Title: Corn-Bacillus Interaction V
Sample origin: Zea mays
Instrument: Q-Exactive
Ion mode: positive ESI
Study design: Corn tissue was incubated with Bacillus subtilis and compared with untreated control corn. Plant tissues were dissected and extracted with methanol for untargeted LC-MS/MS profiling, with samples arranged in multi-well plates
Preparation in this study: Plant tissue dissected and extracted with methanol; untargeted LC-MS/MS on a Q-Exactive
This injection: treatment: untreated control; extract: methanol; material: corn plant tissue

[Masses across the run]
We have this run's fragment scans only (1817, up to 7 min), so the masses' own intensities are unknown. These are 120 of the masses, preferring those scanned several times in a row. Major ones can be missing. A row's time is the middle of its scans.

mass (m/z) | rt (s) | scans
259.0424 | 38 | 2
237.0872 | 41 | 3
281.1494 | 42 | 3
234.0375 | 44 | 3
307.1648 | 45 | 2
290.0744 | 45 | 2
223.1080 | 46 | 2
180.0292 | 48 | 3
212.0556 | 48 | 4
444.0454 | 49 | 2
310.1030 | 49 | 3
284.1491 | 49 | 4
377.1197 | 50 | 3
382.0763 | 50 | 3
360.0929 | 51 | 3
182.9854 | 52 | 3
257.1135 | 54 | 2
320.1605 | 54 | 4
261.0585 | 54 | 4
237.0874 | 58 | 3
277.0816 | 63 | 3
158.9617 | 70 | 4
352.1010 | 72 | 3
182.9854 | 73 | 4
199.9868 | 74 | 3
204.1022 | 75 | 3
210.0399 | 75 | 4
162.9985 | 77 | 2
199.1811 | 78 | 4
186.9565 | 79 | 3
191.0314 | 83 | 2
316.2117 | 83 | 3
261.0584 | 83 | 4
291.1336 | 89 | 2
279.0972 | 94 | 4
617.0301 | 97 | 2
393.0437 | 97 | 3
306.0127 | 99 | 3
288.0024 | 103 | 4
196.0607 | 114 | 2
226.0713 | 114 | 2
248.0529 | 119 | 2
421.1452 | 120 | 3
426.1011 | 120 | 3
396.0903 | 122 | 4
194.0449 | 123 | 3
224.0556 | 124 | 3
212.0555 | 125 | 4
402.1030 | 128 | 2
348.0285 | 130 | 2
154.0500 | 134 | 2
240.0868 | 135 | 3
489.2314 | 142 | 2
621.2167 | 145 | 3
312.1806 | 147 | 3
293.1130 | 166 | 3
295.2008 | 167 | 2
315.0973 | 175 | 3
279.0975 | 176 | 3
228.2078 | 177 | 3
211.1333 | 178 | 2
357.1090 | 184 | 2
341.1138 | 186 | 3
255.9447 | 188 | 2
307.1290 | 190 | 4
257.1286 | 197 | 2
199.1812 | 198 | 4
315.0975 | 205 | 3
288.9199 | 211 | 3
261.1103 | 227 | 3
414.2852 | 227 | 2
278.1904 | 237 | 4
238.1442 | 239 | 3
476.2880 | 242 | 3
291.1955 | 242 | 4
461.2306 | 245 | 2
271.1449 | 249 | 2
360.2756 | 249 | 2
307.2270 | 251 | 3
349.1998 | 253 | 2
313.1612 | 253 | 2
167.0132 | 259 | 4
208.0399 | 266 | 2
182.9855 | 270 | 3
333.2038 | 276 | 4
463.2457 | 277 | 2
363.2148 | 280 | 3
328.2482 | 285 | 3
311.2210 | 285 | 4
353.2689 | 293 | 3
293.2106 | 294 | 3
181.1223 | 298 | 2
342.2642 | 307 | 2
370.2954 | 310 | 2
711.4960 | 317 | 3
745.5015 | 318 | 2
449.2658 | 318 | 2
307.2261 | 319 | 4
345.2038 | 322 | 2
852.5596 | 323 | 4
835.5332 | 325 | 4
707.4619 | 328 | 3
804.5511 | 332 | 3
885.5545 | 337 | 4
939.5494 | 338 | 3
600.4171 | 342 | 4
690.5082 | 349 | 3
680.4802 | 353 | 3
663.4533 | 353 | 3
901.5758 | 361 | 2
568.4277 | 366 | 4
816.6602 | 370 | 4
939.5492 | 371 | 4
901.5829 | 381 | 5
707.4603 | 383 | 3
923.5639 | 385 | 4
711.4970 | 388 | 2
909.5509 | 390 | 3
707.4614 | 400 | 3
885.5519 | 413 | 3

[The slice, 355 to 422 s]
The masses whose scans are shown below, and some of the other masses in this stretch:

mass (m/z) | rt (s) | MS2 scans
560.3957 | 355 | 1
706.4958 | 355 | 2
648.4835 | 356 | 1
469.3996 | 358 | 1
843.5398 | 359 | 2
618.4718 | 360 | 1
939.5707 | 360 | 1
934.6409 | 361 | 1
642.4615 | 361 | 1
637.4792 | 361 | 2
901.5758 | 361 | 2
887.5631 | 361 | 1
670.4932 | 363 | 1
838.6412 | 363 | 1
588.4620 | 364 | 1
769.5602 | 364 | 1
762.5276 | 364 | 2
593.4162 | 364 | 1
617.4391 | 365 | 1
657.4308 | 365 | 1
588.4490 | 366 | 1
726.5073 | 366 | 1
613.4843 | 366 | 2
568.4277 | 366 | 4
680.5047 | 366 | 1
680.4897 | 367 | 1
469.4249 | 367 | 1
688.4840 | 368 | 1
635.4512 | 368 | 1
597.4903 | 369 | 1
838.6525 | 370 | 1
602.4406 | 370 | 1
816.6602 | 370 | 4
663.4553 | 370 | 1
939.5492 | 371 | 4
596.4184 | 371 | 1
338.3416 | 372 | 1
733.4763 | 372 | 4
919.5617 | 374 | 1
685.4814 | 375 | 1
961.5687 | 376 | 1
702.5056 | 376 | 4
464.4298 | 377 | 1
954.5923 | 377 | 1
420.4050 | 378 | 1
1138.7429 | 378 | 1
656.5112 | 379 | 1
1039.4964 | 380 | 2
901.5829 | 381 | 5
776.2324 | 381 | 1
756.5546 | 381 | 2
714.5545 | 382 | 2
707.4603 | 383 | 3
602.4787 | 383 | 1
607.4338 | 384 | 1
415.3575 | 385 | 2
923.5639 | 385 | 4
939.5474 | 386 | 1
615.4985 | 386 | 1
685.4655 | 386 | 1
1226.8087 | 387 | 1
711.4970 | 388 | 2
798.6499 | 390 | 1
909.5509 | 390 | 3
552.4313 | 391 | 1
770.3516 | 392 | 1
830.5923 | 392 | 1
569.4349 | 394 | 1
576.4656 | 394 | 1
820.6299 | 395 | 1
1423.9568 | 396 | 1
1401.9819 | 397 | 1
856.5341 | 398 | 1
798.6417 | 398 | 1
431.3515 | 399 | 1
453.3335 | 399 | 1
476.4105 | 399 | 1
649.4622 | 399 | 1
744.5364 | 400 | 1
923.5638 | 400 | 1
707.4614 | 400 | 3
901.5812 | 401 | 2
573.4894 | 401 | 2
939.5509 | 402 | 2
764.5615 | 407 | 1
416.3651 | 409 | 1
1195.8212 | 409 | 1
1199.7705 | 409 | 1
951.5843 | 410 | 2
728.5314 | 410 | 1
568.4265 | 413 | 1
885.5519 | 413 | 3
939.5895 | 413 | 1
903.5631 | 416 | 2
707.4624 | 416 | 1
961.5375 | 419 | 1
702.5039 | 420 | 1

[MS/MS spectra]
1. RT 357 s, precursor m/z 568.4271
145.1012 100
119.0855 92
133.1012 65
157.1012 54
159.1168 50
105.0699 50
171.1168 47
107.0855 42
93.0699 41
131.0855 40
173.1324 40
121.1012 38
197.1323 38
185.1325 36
Best ion formula, uncertain: C40H55O2+. The selected precursor is its M+1 isotope peak. Confidence 0.51.

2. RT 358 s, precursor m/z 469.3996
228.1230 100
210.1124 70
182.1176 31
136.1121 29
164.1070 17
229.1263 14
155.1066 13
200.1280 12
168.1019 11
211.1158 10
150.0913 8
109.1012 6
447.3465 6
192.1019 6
Low-mass fragments fit 136.1121 C9H14N+, 109.1012 C8H13+. Ranked ion formulas (unconfirmed): C27H53N2O4+ 0.43.

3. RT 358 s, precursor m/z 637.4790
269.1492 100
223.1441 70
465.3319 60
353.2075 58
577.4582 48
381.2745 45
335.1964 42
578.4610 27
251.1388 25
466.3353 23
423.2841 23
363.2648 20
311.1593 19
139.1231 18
Precursor loses C2H4O2 to 577.4582. Low-mass fragments fit 139.1231 C8H15N2+.

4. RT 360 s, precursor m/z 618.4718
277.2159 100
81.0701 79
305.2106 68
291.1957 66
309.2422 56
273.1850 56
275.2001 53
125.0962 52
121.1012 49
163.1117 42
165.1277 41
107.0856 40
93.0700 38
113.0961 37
Ranked ion formulas (unconfirmed): C37H64NO6+ 0.66. Top candidate: [M+NH4]+ of C37H60O6. Under C37H64NO6+: assigned ions: 309.2422 C19H33O3+, 305.2106 C19H29O3+, 291.1957 C18H27O3+, 277.2159 C18H29O2+, 275.2001 C18H27O2+, 273.1850 C18H25O2+, 165.1277 C11H17O+, 163.1117 C11H15O+, 125.0962 C8H13O+, 121.1012 C9H13+, 113.0961 C7H13O+, 107.0856 C8H11+, 93.0700 C7H9+, 81.0701 C6H9+.

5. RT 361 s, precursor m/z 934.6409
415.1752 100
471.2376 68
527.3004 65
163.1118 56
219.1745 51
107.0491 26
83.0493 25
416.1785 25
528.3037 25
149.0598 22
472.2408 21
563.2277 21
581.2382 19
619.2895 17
[M+NH4]+ of C56H84O10, probably CC(C)(C)c1cc(CCC(=O)OCC(CO)(COC(=O)CCc2cc(C(C)(C)C)c(O)c(C(C)(C)C)c2)COC(=O)CCc2cc(C(C)(C)C)c(O)c(C(C)(C)C)c2)cc(C(C)(C)C)c1O. Confidence 0.75.
Chance of each structure for C56H84O10 [M+NH4]+:
- CC(C)(C)c1cc(CCC(=O)OCC(CO)(COC(=O)CCc2cc(C(C)(C)C)c(O)c(C(C)(C)C)c2)COC(=O)CCc2cc(C(C)(C)C)c(O)c(C(C)(C)C)c2)cc(C(C)(C)C)c1O, p=75%
- other, p=25%
Peak formulas, by exact mass:
- m/z 83.0493 C5H7O+
- m/z 107.0491 C7H7O+ hydroxybenzyl
- m/z 149.0598 C9H9O2+
- m/z 163.1118 C11H15O+
- m/z 219.1745 C15H23O+ from *Cc1cc(C(C)(C)C)c(O)c(C(C)(C)C)c1
- m/z 415.1752 C23H27O7+
- m/z 471.2376 C27H35O7+
- m/z 527.3004 C31H43O7+
- m/z 581.2382 C32H37O10+

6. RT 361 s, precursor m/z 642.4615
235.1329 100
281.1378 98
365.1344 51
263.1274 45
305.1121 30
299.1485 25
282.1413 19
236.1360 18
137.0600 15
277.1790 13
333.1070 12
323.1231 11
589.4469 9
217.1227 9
Best ion formula, uncertain: C35H64NO9+. Another ion of the same compound would help confirm this. Confidence 0.56.
Peak formulas, by exact mass:
- m/z 137.0600 C8H9O2+
- m/z 217.1227 C14H17O2+
- m/z 235.1329 C14H19O3+
- m/z 263.1274 C15H19O4+
- m/z 277.1790 C17H25O3+
- m/z 281.1378 C15H21O5+
- m/z 299.1485 C15H23O6+
- m/z 305.1121 C12H19NO8+•
- m/z 333.1070 C13H19NO9+•

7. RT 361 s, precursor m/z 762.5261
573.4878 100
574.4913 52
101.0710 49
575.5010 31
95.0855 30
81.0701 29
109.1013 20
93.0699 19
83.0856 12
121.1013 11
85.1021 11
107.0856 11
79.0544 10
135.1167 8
[M+NH4]+ of PG 34:3, C40H73O10P (rule-based lipid annotation).
Peak formulas, by exact mass:
- m/z 79.0544 C6H7+
- m/z 81.0701 C6H9+
- m/z 83.0856 C6H11+
- m/z 85.1021 C6H13+
- m/z 93.0699 C7H9+
- m/z 95.0855 C7H11+
- m/z 107.0856 C8H11+
- m/z 109.1013 C8H13+
- m/z 121.1013 C9H13+
- m/z 135.1167 C10H15+
- m/z 573.4878 C37H65O4+
- m/z 575.5010 C37H67O4+

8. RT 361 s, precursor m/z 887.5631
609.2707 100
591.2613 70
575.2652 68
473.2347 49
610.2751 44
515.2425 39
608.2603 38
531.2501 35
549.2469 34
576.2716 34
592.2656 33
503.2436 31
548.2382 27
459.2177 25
Best ion formula, uncertain: C55H75N4O6+. A better scan would help confirm this. Confidence 0.73.
Chance of each structure for C55H74N4O6 [M+H]+:
- Bacteriochlorophyll B, CC=C1c2cc3[nH]c4c(c3C)C(=O)C(C(=O)OC)c4c3nc(cc4[nH]c(cc(n2)C1C)c(C(C)=O)c4C)C(C)C3CCC(=O)OCC=C(C)CCCC(C)CCCC(C)CCCC(C)C, p=12%
- C=Cc1c2[nH]c(c1C)C=C1NC(=C3c4[nH]c(c(C)c4C(=O)C3C(=O)OC)C=c3[nH]c(c(C=O)c3CC)=C2)C(CCC(=O)OCC=C(C)CCCC(C)CCCC(C)CCCC(C)C)C1C, p=4%
- other, p=84%
Peak formulas, by exact mass:
- m/z 549.2469 C33H33N4O4+
- m/z 575.2652 C35H35N4O4+
- m/z 576.2716 C37H38NO5+
- m/z 591.2613 C35H35N4O5+
- m/z 608.2603 C35H36N4O6+•
- m/z 609.2707 C35H37N4O6+

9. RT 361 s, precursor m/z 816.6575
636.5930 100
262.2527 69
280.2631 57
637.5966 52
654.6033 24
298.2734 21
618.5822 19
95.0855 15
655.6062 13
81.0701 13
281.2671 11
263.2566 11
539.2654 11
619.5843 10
A weak lead: HexCer 40:1;O4, C46H89NO10, [M+H]+. Confidence 0.66.
Peak formulas, by exact mass:
- m/z 81.0701 C6H9+
- m/z 95.0855 C7H11+
- m/z 262.2527 C18H32N+
- m/z 280.2631 C18H34NO+
- m/z 298.2734 C18H36NO2+
- m/z 618.5822 C40H76NO3+
- m/z 619.5843 C44H75O+
- m/z 636.5930 C40H78NO4+
- m/z 654.6033 C40H80NO5+
- m/z 655.6062 C44H79O3+

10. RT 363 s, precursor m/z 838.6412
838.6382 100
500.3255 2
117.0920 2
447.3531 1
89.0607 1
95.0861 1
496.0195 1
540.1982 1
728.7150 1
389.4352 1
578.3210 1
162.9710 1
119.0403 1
Best ion formula, uncertain: C46H89NNaO10+. Another ion of the same compound would help confirm this.

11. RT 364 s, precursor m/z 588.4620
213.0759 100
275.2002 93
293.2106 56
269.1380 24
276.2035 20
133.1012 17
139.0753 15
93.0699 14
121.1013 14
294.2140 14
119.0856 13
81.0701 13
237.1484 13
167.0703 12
Low-mass fragments fit 133.1012 C10H13+, 121.1013 C9H13+, 119.0856 C9H11+, 93.0699 C7H9+, 81.0701 C6H9+.

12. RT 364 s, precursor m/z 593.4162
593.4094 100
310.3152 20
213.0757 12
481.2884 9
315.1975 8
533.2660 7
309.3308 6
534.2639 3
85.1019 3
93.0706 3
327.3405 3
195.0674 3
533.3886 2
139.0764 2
Low-mass fragments fit 93.0706 C7H9+, 85.1019 C6H13+.

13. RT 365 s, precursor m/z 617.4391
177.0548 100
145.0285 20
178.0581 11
[M+H]+ of C37H60O7; a weak lead is COc1cc(C=CC(=O)OCC2COC(=O)CCCCCCCCCCCCCCCCCCCCCCCO2)ccc1O or something close to it. Confidence 0.51.
Chance of each structure:
- COc1cc(C=CC(=O)OCC2COC(=O)CCCCCCCCCCCCCCCCCCCCCCCO2)ccc1O as [M+H]+, p=32%
- COc1cc(C=CC(=O)OCCCCCCCCCCCCCCCCCCCCCCCC(=O)OCC(O)CO)ccc1O as [M+H-H2O]+, p=9%
- other, p=59%
Peak formulas, by exact mass:
- m/z 145.0285 C9H5O2+
- m/z 177.0548 C10H9O3+

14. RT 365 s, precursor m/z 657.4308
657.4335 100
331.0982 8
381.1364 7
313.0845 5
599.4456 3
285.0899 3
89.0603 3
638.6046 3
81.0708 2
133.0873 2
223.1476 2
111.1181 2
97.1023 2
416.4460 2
Best ion formula, uncertain: C37H62NaO8+. Another ion of the same compound would help confirm this.

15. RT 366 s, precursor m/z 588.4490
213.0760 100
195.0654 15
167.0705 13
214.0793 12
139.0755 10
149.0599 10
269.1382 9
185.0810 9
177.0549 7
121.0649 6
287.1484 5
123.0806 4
Likely formula C32H58O8 ([M+NH4]+, ion C32H62NO8+). Confidence 0.88. Class: Carboxylic acids and derivatives.
Chance of each structure for C32H58O8 [M+NH4]+:
- tris(2-ethylhexyl) 2-acetyloxypropane-1,2,3-tricarboxylate, CCCCC(CC)COC(=O)CC(CC(=O)OCC(CC)CCCC)(OC(C)=O)C(=O)OCC(CC)CCCC, p=27%
- other, p=73%
Peak formulas, by exact mass:
- m/z 121.0649 C8H9O+
- m/z 123.0806 C8H11O+
- m/z 139.0755 C8H11O2+
- m/z 149.0599 C9H9O2+
- m/z 167.0705 C9H11O3+
- m/z 177.0549 C10H9O3+
- m/z 185.0810 C9H13O4+
- m/z 195.0654 C10H11O4+
- m/z 213.0760 C10H13O5+
- m/z 269.1382 C14H21O5+
- m/z 287.1484 C14H23O6+

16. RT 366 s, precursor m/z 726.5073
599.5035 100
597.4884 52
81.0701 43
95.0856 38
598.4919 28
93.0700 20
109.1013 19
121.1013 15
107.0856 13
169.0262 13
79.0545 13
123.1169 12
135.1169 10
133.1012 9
[M+NH4]+ of C40H69O8P; a weak lead is CCC=CCC=CCC=CCCCCCCCC(=O)OC(COC(=O)CCCCCCCC=CCC=CCCCCC)COP(=O)(O)OC or something close to it. Confidence 0.63. Class: Glycerophospholipids.
Peak formulas, by exact mass:
- m/z 79.0545 C6H7+
- m/z 81.0701 C6H9+
- m/z 93.0700 C7H9+
- m/z 95.0856 C7H11+
- m/z 107.0856 C8H11+
- m/z 109.1013 C8H13+
- m/z 121.1013 C9H13+
- m/z 123.1169 C9H15+
- m/z 133.1012 C10H13+
- m/z 135.1169 C10H15+
- m/z 169.0262 C4H10O5P+
- m/z 599.5035 C39H67O4+

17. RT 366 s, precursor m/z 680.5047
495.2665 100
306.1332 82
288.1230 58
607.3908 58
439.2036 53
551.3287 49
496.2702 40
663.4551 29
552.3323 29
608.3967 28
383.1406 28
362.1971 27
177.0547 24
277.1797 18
Unassigned.

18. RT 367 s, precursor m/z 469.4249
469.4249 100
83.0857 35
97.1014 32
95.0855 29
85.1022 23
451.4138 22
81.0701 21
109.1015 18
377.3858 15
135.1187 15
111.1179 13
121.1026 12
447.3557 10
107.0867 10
Likely the lipid MG 26:1 (C29H56O4, [M+H]+). A better scan would help confirm this. Confidence 0.82.
Peak formulas, by exact mass:
- m/z 81.0701 C6H9+
- m/z 83.0857 C6H11+
- m/z 85.1022 C6H13+
- m/z 95.0855 C7H11+
- m/z 97.1014 C7H13+
- m/z 109.1015 C8H13+
- m/z 451.4138 C29H55O3+ (H2O lost)
- m/z 469.4249 precursor

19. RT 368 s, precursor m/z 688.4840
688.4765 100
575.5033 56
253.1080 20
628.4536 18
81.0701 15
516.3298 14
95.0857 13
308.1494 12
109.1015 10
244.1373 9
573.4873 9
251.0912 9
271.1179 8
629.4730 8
Low-mass fragments fit 109.1015 C8H13+, 95.0857 C7H11+, 81.0701 C6H9+.

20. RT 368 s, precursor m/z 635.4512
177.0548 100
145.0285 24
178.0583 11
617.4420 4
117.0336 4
[M+H]+ of C37H62O8; a weak lead is COc1cc(C=CC(=O)OCCCCCCCCCCCCCCCCCCCCCCCC(=O)OCC(O)CO)ccc1O or something close to it. Confidence 0.52. Class: Cinnamic acids and derivatives.
Chance of each structure for C37H62O8 [M+H]+:
- COc1cc(C=CC(=O)OCCCCCCCCCCCCCCCCCCCCCCCC(=O)OCC(O)CO)ccc1O, p=24%
- COc1cc(C=CC(=O)OCC(O)COC(=O)CCCCCCCCCCCCCCCCCCCCCCCO)ccc1O (in silico), p=3%
- other, p=73%
Peak formulas, by exact mass:
- m/z 145.0285 C9H5O2+
- m/z 177.0548 C10H9O3+
- m/z 617.4420 C37H61O7+ (H2O lost)

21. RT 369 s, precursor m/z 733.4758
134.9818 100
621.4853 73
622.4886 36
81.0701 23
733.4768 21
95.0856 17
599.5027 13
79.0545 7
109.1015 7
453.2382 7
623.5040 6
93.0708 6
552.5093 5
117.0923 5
[M+Na]+ of C40H71O8P; a weak lead is CCCCCC=CCC=CCCCCCCCC(=O)OCC(COP(=O)(O)OC)OC(=O)CCCCCCCC=CCC=CCCCCC or something close to it. A better scan would help confirm this. Confidence 0.55.
Peak formulas, by exact mass:
- m/z 79.0545 C6H7+
- m/z 81.0701 C6H9+
- m/z 93.0708 C7H9+
- m/z 95.0856 C7H11+
- m/z 109.1015 C8H13+
- m/z 134.9818 CH5NaO4P+
- m/z 623.5040 C39H68NaO4+
- m/z 733.4768 precursor

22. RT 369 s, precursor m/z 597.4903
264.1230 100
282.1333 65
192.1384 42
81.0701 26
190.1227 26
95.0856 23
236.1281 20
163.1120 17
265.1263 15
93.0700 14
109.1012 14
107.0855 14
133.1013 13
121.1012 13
Best ion formula, uncertain: C39H65O4+. A better scan would help confirm this. Some main peaks are unassigned, so the spectrum may be mixed.

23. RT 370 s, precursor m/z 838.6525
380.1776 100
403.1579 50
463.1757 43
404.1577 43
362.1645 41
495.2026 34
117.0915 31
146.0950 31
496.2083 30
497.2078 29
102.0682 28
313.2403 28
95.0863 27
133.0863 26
Low-mass fragments fit 133.0863 C6H13O3+, 117.0915 C6H13O2+, 95.0863 C7H11+.

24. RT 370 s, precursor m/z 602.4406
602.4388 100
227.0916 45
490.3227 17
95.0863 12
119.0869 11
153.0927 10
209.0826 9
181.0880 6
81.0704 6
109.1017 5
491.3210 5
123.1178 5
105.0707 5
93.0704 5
Best ion formula, uncertain: C36H60NO6+. Another ion of the same compound would help confirm this. Confidence 0.57.
Peak formulas, by exact mass:
- m/z 81.0704 C6H9+
- m/z 93.0704 C7H9+
- m/z 95.0863 C7H11+
- m/z 105.0707 C8H9+
- m/z 109.1017 C8H13+
- m/z 123.1178 C9H15+
- m/z 181.0880 C13H11N+•
- m/z 209.0826 C14H11NO+•
- m/z 227.0916 C11H15O5+
- m/z 602.4388 precursor

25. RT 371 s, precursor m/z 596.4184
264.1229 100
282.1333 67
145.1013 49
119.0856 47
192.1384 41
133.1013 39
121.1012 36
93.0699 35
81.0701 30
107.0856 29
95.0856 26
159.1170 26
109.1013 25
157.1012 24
Low-mass fragments fit 159.1170 C12H15+, 157.1012 C12H13+, 145.1013 C11H13+, 133.1013 C10H13+, 121.1012 C9H13+, 119.0856 C9H11+, 109.1013 C8H13+, 107.0856 C8H11+, 95.0856 C7H11+, 93.0699 C7H9+, 81.0701 C6H9+. Ranked ion formulas (unconfirmed): C33H58NO8+ 0.24.

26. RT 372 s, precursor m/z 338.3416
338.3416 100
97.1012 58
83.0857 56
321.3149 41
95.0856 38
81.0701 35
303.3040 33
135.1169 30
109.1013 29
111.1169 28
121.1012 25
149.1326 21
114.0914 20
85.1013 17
Likely formula C22H43NO ([M+H]+, ion C22H44NO+). Confidence 0.98. Class: Fatty Acyls.
Peak formulas, by exact mass:
- m/z 81.0701 C6H9+
- m/z 83.0857 C6H11+
- m/z 85.1013 C6H13+
- m/z 95.0856 C7H11+
- m/z 97.1012 C7H13+
- m/z 109.1013 C8H13+
- m/z 111.1169 C8H15+
- m/z 114.0914 C6H12NO+
- m/z 121.1012 C9H13+
- m/z 135.1169 C10H15+
- m/z 149.1326 C11H17+
- m/z 303.3040 C22H39+ (H2O + NH3 lost)
- m/z 321.3149 C22H41O+ (NH3 lost)
- m/z 338.3416 precursor

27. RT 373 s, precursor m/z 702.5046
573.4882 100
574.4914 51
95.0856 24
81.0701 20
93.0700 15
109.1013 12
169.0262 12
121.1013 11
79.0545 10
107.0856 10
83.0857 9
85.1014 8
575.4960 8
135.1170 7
Best ion formula, uncertain: C38H73NO8P+. Confidence 0.68.
Chance of each structure for C38H69O8P [M+NH4]+:
- CCC=CCC=CCC=CCCCCCCCC(=O)OC(COC(=O)CCCCCCCCCCCCCCC)COP(=O)(O)OC, p=13%
- other, p=87%
Peak formulas, by exact mass:
- m/z 79.0545 C6H7+
- m/z 81.0701 C6H9+
- m/z 83.0857 C6H11+
- m/z 85.1014 C6H13+
- m/z 93.0700 C7H9+
- m/z 95.0856 C7H11+
- m/z 107.0856 C8H11+
- m/z 109.1013 C8H13+
- m/z 121.1013 C9H13+
- m/z 135.1170 C10H15+
- m/z 169.0262 C4H10O5P+
- m/z 573.4882 C37H65O4+

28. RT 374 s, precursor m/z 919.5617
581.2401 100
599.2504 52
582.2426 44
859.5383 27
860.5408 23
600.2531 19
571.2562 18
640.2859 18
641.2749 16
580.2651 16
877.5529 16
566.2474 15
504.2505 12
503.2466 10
Best ion formula, uncertain: C55H75N4O8+. A better scan would help confirm this. Confidence 0.62.
Peak formulas, by exact mass:
- m/z 504.2505 C29H34N3O5+
- m/z 566.2474 C30H36N3O8+
- m/z 580.2651 C31H38N3O8+
- m/z 581.2401 C33H33N4O6+
- m/z 599.2504 C33H35N4O7+
- m/z 640.2859 C36H40N4O7+•
- m/z 641.2749 C36H39N3O8+•
- m/z 859.5383 C53H71N4O6+ (C2H4O2 lost)
- m/z 860.5408 C53H72N4O6+•

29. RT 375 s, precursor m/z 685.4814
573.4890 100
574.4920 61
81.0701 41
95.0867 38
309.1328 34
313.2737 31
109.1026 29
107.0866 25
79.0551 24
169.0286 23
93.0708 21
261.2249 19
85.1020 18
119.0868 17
Best ion formula, uncertain: C36H71NaO8P+. A better scan would help confirm this.

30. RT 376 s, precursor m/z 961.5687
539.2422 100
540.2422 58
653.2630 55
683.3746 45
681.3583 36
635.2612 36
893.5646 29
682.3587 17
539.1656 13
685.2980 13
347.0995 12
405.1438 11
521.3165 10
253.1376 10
Unknown.

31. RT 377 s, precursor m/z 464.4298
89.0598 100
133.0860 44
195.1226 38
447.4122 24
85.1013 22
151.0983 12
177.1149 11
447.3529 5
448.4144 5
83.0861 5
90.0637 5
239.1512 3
[M+NH4]+ of C26H54O5; a weak lead is 2-[2-[2-(2-octadecoxyethoxy)ethoxy]ethoxy]ethanol, CCCCCCCCCCCCCCCCCCOCCOCCOCCOCCO or something close to it. Confidence 0.69. Class: Organooxygen compounds.
Peak formulas, by exact mass:
- m/z 83.0861 C6H11+
- m/z 85.1013 C6H13+
- m/z 195.1226 C8H19O5+

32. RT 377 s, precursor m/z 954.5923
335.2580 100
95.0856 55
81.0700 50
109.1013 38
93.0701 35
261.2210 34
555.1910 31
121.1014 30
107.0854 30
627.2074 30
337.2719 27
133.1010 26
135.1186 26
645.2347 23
Low-mass fragments fit 133.1010 C10H13+, 121.1014 C9H13+, 109.1013 C8H13+, 107.0854 C8H11+, 95.0856 C7H11+, 93.0701 C7H9+, 81.0700 C6H9+.

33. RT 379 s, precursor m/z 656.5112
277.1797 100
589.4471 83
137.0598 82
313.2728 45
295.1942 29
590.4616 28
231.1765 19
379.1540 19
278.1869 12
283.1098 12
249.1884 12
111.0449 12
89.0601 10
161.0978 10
Ion formula C37H70NO8+; adduct and structure open. Confidence 0.99.
Peak formulas, by exact mass:
- m/z 111.0449 C6H7O2+
- m/z 137.0598 C8H9O2+
- m/z 277.1797 C17H25O3+
- m/z 278.1869 C17H26O3+•
- m/z 295.1942 C20H25NO+•
- m/z 313.2728 C19H37O3+
- m/z 589.4471 C36H61O6+
- m/z 590.4616 C32H64NO8+ (C5H6 lost)

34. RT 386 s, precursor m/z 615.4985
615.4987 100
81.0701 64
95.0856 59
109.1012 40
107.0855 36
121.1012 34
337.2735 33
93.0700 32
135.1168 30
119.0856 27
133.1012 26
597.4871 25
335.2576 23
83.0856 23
Ion formula C39H67O5+; adduct and structure open. Confidence 0.99. Class: Glycerolipids.
Peak formulas, by exact mass:
- m/z 81.0701 C6H9+
- m/z 83.0856 C6H11+
- m/z 93.0700 C7H9+
- m/z 95.0856 C7H11+
- m/z 107.0855 C8H11+
- m/z 109.1012 C8H13+
- m/z 119.0856 C9H11+
- m/z 121.1012 C9H13+
- m/z 133.1012 C10H13+
- m/z 135.1168 C10H15+
- m/z 335.2576 C21H35O3+
- m/z 337.2735 C21H37O3+
- m/z 597.4871 C39H65O4+ (H2O lost)
- m/z 615.4987 precursor

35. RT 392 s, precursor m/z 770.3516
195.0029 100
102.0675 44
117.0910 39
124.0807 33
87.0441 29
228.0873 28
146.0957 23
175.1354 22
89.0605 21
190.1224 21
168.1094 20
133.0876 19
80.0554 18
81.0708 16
Low-mass fragments fit 146.0957 C10H12N+, 89.0605 C4H9O2+, 87.0441 C4H7O2+, 81.0708 C6H9+.

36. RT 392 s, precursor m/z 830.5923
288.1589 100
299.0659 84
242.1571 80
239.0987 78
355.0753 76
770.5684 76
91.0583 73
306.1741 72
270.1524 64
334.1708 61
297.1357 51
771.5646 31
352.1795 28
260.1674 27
Best ion formula, uncertain: C45H85NO10P+. Confidence 0.57.
Peak formulas, by exact mass:
- m/z 288.1589 C17H22NO3+
- m/z 297.1357 C18H19NO3+•
- m/z 352.1795 C19H29O4P+•
- m/z 770.5684 C43H81NO8P+ (C2H4O2 lost)

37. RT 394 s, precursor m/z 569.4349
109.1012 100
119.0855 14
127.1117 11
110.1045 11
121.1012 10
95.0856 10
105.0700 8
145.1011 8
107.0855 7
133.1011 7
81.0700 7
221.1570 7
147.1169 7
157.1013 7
Likely formula C40H56O2 ([M+H]+, ion C40H57O2+). Confidence 0.93. Class: Prenol lipids.
Peak formulas, by exact mass:
- m/z 81.0700 C6H9+
- m/z 95.0856 C7H11+
- m/z 105.0700 C8H9+
- m/z 107.0855 C8H11+
- m/z 109.1012 C8H13+
- m/z 119.0855 C9H11+
- m/z 121.1012 C9H13+
- m/z 127.1117 C8H15O+
- m/z 133.1011 C10H13+
- m/z 145.1011 C11H13+
- m/z 147.1169 C11H15+
- m/z 157.1013 C12H13+

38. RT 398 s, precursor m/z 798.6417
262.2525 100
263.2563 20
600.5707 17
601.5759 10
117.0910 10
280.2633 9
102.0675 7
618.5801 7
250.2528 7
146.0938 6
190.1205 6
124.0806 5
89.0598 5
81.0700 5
Likely formula C46H87NO9 ([M+H]+, ion C46H88NO9+). Confidence 0.93. Class: Sphingolipids.
Peak formulas, by exact mass:
- m/z 81.0700 C6H9+
- m/z 117.0910 C6H13O2+
- m/z 250.2528 C17H32N+
- m/z 262.2525 C18H32N+
- m/z 280.2633 C18H34NO+
- m/z 600.5707 C40H74NO2+
- m/z 601.5759 C37H77O5+
- m/z 618.5801 C40H76NO3+

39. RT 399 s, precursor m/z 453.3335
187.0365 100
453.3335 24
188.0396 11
Ion formula C28H46NaO3+; adduct and structure open. Another ion of the same compound would help confirm this. Confidence 0.91.
Peak formulas, by exact mass:
- m/z 187.0365 C9H8NaO3+
- m/z 453.3335 precursor

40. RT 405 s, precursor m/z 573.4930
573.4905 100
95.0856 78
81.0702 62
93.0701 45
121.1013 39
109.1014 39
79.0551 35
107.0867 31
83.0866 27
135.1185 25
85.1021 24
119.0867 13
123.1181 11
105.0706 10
Low-mass fragments fit 121.1013 C9H13+, 109.1014 C8H13+, 105.0706 C8H9+, 95.0856 C7H11+, 93.0701 C7H9+, 85.1021 C6H13+, 81.0702 C6H9+, 79.0551 C6H7+.

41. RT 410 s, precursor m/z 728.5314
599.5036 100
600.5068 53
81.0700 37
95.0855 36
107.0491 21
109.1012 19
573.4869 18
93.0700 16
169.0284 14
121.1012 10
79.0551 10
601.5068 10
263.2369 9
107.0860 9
Low-mass fragments fit 121.1012 C9H13+, 109.1012 C8H13+, 107.0860 C8H11+, 95.0855 C7H11+, 93.0700 C7H9+, 81.0700 C6H9+, 79.0551 C6H7+.

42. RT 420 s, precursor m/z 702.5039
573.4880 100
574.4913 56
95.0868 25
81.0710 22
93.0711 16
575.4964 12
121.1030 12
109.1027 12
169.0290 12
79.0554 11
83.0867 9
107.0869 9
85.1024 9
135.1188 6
Ion formula C38H73NO8P+; adduct and structure open. A better scan would help confirm this.

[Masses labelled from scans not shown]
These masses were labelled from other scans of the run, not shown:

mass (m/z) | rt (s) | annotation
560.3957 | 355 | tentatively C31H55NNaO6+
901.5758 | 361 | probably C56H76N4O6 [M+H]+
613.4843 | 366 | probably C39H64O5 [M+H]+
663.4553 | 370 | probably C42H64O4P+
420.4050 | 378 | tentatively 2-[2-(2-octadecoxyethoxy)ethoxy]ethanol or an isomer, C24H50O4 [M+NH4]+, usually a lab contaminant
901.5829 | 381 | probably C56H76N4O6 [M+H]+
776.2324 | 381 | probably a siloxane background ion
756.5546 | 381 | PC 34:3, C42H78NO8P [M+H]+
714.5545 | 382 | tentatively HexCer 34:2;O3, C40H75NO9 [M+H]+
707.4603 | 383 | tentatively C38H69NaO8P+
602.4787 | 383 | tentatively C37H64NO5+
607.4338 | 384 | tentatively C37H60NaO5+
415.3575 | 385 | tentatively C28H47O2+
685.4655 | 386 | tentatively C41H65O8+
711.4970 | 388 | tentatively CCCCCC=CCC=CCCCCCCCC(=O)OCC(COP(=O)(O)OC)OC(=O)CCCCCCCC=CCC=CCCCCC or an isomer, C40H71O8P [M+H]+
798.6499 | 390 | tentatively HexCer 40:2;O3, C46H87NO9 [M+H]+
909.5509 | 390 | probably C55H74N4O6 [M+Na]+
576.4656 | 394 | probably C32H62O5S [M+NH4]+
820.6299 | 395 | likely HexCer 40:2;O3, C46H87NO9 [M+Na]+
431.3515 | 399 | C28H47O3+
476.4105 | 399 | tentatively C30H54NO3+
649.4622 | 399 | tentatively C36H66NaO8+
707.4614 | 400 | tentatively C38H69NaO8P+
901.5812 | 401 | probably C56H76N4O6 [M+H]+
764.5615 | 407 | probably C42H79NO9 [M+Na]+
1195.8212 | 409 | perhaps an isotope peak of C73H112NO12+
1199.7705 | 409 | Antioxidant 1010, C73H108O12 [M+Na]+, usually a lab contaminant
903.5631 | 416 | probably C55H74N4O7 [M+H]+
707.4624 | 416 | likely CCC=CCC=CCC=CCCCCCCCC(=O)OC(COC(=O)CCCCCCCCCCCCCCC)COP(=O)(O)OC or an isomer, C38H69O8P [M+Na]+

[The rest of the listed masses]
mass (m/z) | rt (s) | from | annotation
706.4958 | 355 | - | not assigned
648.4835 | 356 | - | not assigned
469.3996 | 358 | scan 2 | not assigned
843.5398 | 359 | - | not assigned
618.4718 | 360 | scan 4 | not assigned
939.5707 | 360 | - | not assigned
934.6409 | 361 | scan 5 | likely CC(C)(C)c1cc(CCC(=O)OCC(CO)(COC(=O)CCc2cc(C(C)(C)C)c(O)c(C(C)(C)C)c2)COC(=O)CCc2cc(C(C)(C)C)c(O)c(C(C)(C)C)c2)cc(C(C)(C)C)c1O, C56H84O10 [M+NH4]+, usually a lab contaminant
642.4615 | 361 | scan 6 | tentatively C35H64NO9+
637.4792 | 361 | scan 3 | not assigned
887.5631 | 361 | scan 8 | tentatively C55H75N4O6+
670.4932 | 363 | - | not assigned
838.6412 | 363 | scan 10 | tentatively C46H89NNaO10+
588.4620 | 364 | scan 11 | not assigned
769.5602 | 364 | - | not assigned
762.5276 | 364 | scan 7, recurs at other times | PG 34:3 or its isomer BMP, C40H73O10P [M+NH4]+ (perhaps background, or a peak's tail)
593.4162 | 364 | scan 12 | not assigned
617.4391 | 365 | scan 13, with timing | tentatively COc1cc(C=CC(=O)OCC2COC(=O)CCCCCCCCCCCCCCCCCCCCCCCO2)ccc1O or an isomer, C37H60O7 [M+H]+, though it may just be [M+H-H2O]+ of the molecule that gives 635.4512 (C37H62O8)
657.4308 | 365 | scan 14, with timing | probably [M+Na]+ of the molecule that gives 635.4512 (C37H62O8)
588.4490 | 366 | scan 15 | probably C32H58O8 [M+NH4]+
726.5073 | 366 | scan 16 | tentatively CCC=CCC=CCC=CCCCCCCCC(=O)OC(COC(=O)CCCCCCCC=CCC=CCCCCC)COP(=O)(O)OC or an isomer, C40H69O8P [M+NH4]+
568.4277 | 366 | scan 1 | perhaps an isotope peak of C40H55O2+
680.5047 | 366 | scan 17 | not assigned
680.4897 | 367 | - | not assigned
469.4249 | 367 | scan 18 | likely MG 26:1, C29H56O4 [M+H]+
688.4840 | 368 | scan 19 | not assigned
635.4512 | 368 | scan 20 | tentatively COc1cc(C=CC(=O)OCCCCCCCCCCCCCCCCCCCCCCCC(=O)OCC(O)CO)ccc1O or an isomer, C37H62O8 [M+H]+
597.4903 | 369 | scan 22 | tentatively C39H65O4+ (the spectrum may be mixed)
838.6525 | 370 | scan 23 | not assigned
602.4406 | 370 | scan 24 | tentatively C36H60NO6+
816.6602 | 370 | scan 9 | tentatively HexCer 40:1;O4, C46H89NO10 [M+H]+
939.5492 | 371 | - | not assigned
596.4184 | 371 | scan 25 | not assigned
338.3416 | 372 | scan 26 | probably C22H43NO [M+H]+
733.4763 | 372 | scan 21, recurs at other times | tentatively CCCCCC=CCC=CCCCCCCCC(=O)OCC(COP(=O)(O)OC)OC(=O)CCCCCCCC=CCC=CCCCCC or an isomer, C40H71O8P [M+Na]+ (perhaps background, or a peak's tail)
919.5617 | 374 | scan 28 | tentatively C55H75N4O8+
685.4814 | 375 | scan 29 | tentatively C36H71NaO8P+
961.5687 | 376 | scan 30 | not assigned
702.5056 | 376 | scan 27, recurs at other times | tentatively C38H73NO8P+ (perhaps background, or a peak's tail)
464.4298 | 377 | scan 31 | tentatively 2-[2-[2-(2-octadecoxyethoxy)ethoxy]ethoxy]ethanol or an isomer, C26H54O5 [M+NH4]+, usually a lab contaminant
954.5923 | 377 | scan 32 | not assigned
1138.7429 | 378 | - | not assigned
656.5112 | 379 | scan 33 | C37H70NO8+
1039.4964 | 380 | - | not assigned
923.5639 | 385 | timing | probably [M+Na]+ of the molecule that gives 901.5829 (C56H76N4O6)
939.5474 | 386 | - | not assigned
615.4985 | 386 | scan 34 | C39H67O5+
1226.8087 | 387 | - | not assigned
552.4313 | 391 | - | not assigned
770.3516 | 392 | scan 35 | not assigned
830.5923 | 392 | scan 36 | tentatively C45H85NO10P+
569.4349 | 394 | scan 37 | probably C40H56O2 [M+H]+
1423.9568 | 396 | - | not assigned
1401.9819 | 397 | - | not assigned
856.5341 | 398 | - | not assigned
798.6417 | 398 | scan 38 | probably C46H87NO9 [M+H]+
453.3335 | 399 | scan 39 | probably C28H46NaO3+
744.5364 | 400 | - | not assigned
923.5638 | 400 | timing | probably [M+Na]+ of the molecule that gives 901.5812 (C56H76N4O6)
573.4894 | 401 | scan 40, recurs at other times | not assigned (perhaps background, or a peak's tail)
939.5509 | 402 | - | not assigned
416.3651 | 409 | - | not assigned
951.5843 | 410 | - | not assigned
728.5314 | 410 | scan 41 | not assigned
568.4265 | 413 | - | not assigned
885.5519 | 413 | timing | probably [M+H-H2O]+ of the molecule that gives 903.5631 (C55H74N4O7)
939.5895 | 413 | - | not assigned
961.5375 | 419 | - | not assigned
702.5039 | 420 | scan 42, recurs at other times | probably C38H73NO8P+ (perhaps background, or a peak's tail)

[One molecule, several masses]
- At 368 s, 2 masses probably come from one molecule, tentatively COc1cc(C=CC(=O)OCCCCCCCCCCCCCCCCCCCCCCCC(=O)OCC(O)CO)ccc1O or an isomer (C37H62O8): 635.4512 [M+H]+ and 657.4308 [M+Na]+.
- At 381 s, 2 masses probably come from one molecule, C56H76N4O6: 901.5829 [M+H]+ and 923.5639 [M+Na]+.
- At 401 s, 2 masses probably come from one molecule, C56H76N4O6: 901.5812 [M+H]+ and 923.5638 [M+Na]+.
- At 416 s, 2 masses probably come from one molecule, C55H74N4O7: 903.5631 [M+H]+ and 885.5519 [M+H-H2O]+.